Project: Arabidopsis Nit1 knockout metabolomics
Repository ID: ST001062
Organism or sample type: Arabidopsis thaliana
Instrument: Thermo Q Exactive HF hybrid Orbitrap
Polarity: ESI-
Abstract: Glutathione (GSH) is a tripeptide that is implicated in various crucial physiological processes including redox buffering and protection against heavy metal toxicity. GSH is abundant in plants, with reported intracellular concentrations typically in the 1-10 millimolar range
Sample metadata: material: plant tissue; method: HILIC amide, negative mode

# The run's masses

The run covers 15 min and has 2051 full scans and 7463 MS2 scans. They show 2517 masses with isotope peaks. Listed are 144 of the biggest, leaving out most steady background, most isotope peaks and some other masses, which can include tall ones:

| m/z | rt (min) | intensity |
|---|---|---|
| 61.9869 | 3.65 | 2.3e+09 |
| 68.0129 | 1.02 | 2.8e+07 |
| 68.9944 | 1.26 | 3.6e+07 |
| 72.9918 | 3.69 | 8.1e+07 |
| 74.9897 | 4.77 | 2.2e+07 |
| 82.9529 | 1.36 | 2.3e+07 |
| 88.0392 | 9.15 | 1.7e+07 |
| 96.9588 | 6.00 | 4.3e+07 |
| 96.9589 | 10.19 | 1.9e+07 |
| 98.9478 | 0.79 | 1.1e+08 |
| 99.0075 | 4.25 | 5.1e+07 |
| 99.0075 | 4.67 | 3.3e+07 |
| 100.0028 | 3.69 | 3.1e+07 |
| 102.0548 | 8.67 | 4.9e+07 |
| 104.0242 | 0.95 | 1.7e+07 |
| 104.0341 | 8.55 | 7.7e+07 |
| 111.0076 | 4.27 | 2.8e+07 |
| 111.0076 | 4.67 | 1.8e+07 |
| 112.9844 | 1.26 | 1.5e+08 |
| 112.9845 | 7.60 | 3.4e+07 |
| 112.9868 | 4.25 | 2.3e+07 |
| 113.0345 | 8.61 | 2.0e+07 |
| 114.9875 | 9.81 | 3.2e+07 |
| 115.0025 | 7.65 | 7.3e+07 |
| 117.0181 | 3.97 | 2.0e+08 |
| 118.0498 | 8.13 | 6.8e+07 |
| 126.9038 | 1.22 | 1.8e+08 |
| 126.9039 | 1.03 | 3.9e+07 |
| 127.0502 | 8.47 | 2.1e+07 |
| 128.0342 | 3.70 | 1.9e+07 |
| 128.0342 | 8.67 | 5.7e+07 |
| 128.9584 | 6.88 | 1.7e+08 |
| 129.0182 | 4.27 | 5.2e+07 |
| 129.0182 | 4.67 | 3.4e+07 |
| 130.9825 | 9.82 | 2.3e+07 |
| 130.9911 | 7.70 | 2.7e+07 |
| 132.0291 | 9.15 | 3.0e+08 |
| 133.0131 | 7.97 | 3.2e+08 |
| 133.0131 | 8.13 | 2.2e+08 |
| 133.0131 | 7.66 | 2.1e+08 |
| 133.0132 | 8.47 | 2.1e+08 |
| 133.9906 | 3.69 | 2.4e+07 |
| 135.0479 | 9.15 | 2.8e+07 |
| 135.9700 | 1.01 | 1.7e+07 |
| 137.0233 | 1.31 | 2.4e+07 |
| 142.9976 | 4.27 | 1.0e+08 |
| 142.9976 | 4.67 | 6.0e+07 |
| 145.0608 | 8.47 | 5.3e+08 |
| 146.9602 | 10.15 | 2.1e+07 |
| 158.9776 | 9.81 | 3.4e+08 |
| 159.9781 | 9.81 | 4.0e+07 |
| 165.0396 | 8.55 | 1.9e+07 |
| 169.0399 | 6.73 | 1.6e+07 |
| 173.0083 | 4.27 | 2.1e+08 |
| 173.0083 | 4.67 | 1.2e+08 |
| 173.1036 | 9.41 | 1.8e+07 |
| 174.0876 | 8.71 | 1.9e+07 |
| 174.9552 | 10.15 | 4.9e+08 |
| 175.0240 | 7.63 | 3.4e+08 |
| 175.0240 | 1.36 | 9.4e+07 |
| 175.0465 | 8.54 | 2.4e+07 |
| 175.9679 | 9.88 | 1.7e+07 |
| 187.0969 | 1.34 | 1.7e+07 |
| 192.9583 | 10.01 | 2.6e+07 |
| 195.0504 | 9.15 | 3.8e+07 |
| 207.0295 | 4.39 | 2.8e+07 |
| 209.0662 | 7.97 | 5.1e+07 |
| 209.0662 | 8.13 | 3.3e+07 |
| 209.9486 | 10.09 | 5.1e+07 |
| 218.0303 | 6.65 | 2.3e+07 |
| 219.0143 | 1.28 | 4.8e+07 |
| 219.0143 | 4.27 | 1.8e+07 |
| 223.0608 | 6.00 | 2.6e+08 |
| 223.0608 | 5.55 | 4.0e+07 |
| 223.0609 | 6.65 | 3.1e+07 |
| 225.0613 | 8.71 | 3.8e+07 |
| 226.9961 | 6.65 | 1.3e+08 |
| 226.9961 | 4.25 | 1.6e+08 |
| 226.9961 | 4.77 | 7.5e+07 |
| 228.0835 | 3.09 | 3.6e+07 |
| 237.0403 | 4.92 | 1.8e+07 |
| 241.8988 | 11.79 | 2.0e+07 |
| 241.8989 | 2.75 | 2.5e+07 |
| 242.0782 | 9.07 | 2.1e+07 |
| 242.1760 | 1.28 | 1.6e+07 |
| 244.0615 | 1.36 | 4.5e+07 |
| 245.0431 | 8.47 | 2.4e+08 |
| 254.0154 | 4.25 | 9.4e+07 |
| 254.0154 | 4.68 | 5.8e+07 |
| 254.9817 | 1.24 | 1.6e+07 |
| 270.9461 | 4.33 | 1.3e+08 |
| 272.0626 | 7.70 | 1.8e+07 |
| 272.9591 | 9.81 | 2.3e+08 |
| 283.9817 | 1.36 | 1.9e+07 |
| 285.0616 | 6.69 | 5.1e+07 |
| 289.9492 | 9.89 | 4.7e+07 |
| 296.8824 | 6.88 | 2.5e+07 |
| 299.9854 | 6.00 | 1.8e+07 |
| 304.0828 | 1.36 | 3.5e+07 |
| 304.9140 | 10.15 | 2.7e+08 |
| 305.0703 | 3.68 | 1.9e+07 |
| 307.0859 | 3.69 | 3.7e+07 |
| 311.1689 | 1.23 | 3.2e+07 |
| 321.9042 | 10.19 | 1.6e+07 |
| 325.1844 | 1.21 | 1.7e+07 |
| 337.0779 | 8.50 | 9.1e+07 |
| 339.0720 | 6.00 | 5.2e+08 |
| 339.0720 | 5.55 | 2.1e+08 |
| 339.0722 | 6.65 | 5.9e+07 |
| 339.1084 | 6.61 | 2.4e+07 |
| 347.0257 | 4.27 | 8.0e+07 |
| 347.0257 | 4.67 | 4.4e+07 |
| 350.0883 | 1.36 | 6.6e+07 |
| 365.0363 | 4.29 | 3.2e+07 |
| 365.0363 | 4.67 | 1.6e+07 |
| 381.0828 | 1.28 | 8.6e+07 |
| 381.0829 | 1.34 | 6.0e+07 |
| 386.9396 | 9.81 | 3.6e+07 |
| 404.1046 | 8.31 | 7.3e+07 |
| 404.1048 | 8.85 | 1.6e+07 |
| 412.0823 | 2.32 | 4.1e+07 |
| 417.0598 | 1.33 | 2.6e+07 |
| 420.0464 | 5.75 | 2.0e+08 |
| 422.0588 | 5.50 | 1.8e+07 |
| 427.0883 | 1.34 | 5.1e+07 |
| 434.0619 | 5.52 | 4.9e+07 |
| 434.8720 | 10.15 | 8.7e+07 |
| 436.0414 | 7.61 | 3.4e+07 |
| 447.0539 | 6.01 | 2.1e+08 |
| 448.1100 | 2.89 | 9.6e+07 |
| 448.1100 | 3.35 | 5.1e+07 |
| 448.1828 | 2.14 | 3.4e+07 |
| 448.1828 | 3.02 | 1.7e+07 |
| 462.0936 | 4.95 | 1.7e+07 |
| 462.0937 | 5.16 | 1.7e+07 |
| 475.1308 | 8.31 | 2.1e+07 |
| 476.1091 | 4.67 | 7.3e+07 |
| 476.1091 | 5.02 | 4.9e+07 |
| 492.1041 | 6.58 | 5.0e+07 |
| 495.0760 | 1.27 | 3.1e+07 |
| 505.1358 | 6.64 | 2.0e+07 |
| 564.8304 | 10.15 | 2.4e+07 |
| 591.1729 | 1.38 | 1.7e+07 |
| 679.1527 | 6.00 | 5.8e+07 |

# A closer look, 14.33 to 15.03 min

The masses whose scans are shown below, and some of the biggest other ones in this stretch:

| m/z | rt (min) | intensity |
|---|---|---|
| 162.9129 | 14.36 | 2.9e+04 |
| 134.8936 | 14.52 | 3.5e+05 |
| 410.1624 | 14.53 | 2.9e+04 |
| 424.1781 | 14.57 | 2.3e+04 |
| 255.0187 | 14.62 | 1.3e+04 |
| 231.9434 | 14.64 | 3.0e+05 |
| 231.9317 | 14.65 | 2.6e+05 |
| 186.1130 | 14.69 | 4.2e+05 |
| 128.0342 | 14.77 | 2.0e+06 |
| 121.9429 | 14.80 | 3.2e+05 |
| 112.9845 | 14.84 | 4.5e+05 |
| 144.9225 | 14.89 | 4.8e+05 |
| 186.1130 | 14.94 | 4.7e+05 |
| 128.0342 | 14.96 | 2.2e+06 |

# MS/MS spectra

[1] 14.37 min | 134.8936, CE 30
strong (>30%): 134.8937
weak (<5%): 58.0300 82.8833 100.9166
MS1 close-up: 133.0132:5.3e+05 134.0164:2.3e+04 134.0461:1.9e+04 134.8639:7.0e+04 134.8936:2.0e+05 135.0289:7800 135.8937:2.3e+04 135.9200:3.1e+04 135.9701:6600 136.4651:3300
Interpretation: Likely inorganic or metal-containing ion. This scan alone may not settle the call. (p = 0.75)

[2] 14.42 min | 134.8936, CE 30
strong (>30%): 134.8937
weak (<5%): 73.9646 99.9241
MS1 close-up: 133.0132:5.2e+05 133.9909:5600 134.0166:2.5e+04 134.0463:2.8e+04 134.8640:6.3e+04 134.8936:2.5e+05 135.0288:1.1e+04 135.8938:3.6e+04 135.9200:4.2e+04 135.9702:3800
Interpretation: Likely inorganic or metal-containing ion. This scan alone may not settle the call. (p = 0.78)

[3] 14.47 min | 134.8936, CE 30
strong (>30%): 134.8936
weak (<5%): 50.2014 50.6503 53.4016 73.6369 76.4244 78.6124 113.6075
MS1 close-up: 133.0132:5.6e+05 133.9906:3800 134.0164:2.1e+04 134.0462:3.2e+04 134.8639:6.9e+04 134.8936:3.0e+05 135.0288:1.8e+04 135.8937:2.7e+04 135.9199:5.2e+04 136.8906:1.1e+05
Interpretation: Likely inorganic or metal-containing ion. This scan alone may not settle the call. (p = 0.72)

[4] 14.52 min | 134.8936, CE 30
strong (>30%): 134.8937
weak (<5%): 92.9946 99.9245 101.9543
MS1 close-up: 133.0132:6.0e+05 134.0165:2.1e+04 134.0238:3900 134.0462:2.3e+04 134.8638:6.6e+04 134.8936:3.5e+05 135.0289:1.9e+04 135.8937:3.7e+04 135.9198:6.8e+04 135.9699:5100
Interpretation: Likely inorganic or metal-containing ion. This scan alone may not settle the call. (p = 0.76)

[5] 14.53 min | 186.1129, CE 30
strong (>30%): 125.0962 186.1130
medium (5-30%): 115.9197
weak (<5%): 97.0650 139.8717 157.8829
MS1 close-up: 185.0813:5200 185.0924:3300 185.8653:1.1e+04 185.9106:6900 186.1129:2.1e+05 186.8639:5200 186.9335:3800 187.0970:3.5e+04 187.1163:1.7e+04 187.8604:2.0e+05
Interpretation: Tentatively 9-amino-9-oxononanoic acid, NC(=O)CCCCCCCC(=O)O (C9H17NO3, [M-H]-). (p = 0.50).
Candidates for C9H17NO3 [M-H]-, with the chance of each: 9-amino-9-oxononanoic acid, NC(=O)CCCCCCCC(=O)O 0.50; 8-amino-2-methyl-8-oxooctanoic acid, CC(CCCCCC(N)=O)C(=O)O 0.04; something else 0.46

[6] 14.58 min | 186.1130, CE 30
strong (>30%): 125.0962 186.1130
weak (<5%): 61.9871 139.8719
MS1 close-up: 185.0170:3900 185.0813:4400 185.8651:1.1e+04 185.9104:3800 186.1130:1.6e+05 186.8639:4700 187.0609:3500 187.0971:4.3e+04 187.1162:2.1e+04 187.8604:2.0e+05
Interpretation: Tentative composition C9H16NO3-. (p = 0.76).
Candidates for C9H17NO3 [M-H]-, with the chance of each: 9-amino-9-oxononanoic acid, NC(=O)CCCCCCCC(=O)O 0.12; something else 0.88

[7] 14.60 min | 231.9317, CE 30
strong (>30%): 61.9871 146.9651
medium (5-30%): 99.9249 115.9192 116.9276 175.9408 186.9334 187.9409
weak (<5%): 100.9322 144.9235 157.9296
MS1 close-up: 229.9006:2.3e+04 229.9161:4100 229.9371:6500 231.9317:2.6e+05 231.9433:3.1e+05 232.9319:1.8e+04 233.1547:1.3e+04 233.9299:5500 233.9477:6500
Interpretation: Likely inorganic or metal-containing ion. (p = 0.80) The spectrum may be mixed.

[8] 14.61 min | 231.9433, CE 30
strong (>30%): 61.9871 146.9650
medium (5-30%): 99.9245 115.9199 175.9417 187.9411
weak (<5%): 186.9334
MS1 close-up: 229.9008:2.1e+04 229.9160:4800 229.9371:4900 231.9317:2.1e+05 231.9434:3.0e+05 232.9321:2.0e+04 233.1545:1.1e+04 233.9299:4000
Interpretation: Likely inorganic or metal-containing ion. (p = 0.80)

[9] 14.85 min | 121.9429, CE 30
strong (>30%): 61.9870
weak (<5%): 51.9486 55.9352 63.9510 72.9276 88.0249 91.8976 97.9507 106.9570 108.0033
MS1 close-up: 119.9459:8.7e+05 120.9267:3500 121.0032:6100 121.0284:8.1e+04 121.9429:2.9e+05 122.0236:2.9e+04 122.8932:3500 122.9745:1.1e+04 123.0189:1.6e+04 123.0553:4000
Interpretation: Likely inorganic or metal-containing ion. (p = 0.65)

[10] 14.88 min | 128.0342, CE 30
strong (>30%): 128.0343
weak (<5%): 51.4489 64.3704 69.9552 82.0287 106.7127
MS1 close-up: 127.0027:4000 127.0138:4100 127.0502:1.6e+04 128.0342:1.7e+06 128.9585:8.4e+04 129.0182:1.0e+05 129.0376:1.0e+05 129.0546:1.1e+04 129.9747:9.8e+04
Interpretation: Losses from the precursor: CH2O2 to 82.0287. The ion is C5H6NO3-. This scan alone may not settle the call.

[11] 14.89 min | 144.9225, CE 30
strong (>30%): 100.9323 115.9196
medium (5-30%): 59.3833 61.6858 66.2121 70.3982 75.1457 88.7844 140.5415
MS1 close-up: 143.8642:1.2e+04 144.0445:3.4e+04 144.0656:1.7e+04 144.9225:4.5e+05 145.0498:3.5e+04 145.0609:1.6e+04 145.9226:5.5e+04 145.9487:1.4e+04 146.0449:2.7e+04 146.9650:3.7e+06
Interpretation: Likely inorganic or metal-containing ion. (p = 0.80)

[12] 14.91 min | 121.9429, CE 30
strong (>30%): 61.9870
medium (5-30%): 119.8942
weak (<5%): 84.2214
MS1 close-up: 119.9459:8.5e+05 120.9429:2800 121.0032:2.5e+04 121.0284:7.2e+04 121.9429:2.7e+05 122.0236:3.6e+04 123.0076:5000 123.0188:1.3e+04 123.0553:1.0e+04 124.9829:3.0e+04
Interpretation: Likely inorganic or metal-containing ion. This scan alone may not settle the call. (p = 0.73)

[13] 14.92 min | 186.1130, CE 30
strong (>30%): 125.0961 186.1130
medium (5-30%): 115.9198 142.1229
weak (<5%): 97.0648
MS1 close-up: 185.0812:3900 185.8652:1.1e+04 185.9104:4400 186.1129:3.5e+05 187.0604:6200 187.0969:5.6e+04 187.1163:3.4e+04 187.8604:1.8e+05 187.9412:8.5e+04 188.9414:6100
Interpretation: Tentatively 9-amino-9-oxononanoic acid, NC(=O)CCCCCCCC(=O)O (C9H17NO3, [M-H]-). (p = 0.50).
Candidates for C9H17NO3 [M-H]-, with the chance of each: 9-amino-9-oxononanoic acid, NC(=O)CCCCCCCC(=O)O 0.50; 8-amino-2-methyl-8-oxooctanoic acid, CC(CCCCCC(N)=O)C(=O)O 0.04; something else 0.46

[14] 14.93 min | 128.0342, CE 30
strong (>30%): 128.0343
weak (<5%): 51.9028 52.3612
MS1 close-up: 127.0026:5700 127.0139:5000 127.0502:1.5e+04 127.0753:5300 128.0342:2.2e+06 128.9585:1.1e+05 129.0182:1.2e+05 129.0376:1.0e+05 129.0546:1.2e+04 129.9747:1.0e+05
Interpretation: The ion is C5H6NO3-. This scan alone may not settle the call.

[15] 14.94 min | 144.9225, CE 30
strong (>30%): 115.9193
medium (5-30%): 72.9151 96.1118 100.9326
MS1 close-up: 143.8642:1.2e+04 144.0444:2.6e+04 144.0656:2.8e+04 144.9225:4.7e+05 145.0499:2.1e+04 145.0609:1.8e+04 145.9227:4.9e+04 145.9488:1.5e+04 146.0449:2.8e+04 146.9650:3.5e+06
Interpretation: Likely inorganic or metal-containing ion. This scan alone may not settle the call. (p = 0.75)

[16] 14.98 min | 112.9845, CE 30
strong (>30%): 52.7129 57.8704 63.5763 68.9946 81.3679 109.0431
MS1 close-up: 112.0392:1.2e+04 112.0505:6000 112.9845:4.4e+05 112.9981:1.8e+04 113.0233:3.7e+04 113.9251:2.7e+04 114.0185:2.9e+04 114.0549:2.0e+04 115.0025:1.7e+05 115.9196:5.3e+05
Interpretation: Losses from the precursor: CO2 to 68.9946. The ion is C2F3O2-. This scan alone may not settle the call. Much of the strong signal is not assigned to this ion.

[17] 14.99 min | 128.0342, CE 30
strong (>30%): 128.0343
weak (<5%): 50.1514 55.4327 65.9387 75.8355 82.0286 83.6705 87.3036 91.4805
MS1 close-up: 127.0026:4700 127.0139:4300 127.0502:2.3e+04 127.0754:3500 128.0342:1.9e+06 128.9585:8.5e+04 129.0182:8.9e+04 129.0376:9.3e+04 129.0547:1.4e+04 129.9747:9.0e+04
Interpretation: Losses from the precursor: CH2O2 to 82.0286. The ion is C5H6NO3-. This scan alone may not settle the call.

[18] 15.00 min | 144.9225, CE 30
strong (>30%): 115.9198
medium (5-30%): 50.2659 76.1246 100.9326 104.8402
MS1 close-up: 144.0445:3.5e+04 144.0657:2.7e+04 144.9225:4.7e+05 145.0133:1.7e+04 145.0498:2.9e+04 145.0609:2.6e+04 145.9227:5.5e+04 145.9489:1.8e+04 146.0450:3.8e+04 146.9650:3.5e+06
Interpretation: Likely inorganic or metal-containing ion. (p = 0.80)

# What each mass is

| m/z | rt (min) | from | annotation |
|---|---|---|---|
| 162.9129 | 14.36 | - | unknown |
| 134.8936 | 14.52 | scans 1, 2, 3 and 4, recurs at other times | probably an inorganic or metal-containing ion (perhaps background, or a peak's tail) |
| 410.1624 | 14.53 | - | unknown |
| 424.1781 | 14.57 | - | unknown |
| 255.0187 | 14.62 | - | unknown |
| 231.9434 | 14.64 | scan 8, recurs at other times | probably an inorganic or metal-containing ion (perhaps background, or a peak's tail) |
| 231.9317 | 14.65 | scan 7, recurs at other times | probably an inorganic or metal-containing ion (perhaps background, or a peak's tail) |
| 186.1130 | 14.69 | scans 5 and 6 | tentatively 9-amino-9-oxononanoic acid, C9H17NO3 [M-H]- |
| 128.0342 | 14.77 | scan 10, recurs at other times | probably C5H6NO3- (perhaps background, or a peak's tail) |
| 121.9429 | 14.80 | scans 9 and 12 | probably an inorganic or metal-containing ion |
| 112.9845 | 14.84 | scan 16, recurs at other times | probably C2F3O2- (the spectrum may be mixed) (perhaps background, or a peak's tail) |
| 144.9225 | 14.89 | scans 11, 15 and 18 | probably an inorganic or metal-containing ion |
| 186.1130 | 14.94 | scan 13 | tentatively 9-amino-9-oxononanoic acid, C9H17NO3 [M-H]- |
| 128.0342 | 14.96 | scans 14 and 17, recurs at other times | probably C5H6NO3- (perhaps background, or a peak's tail) |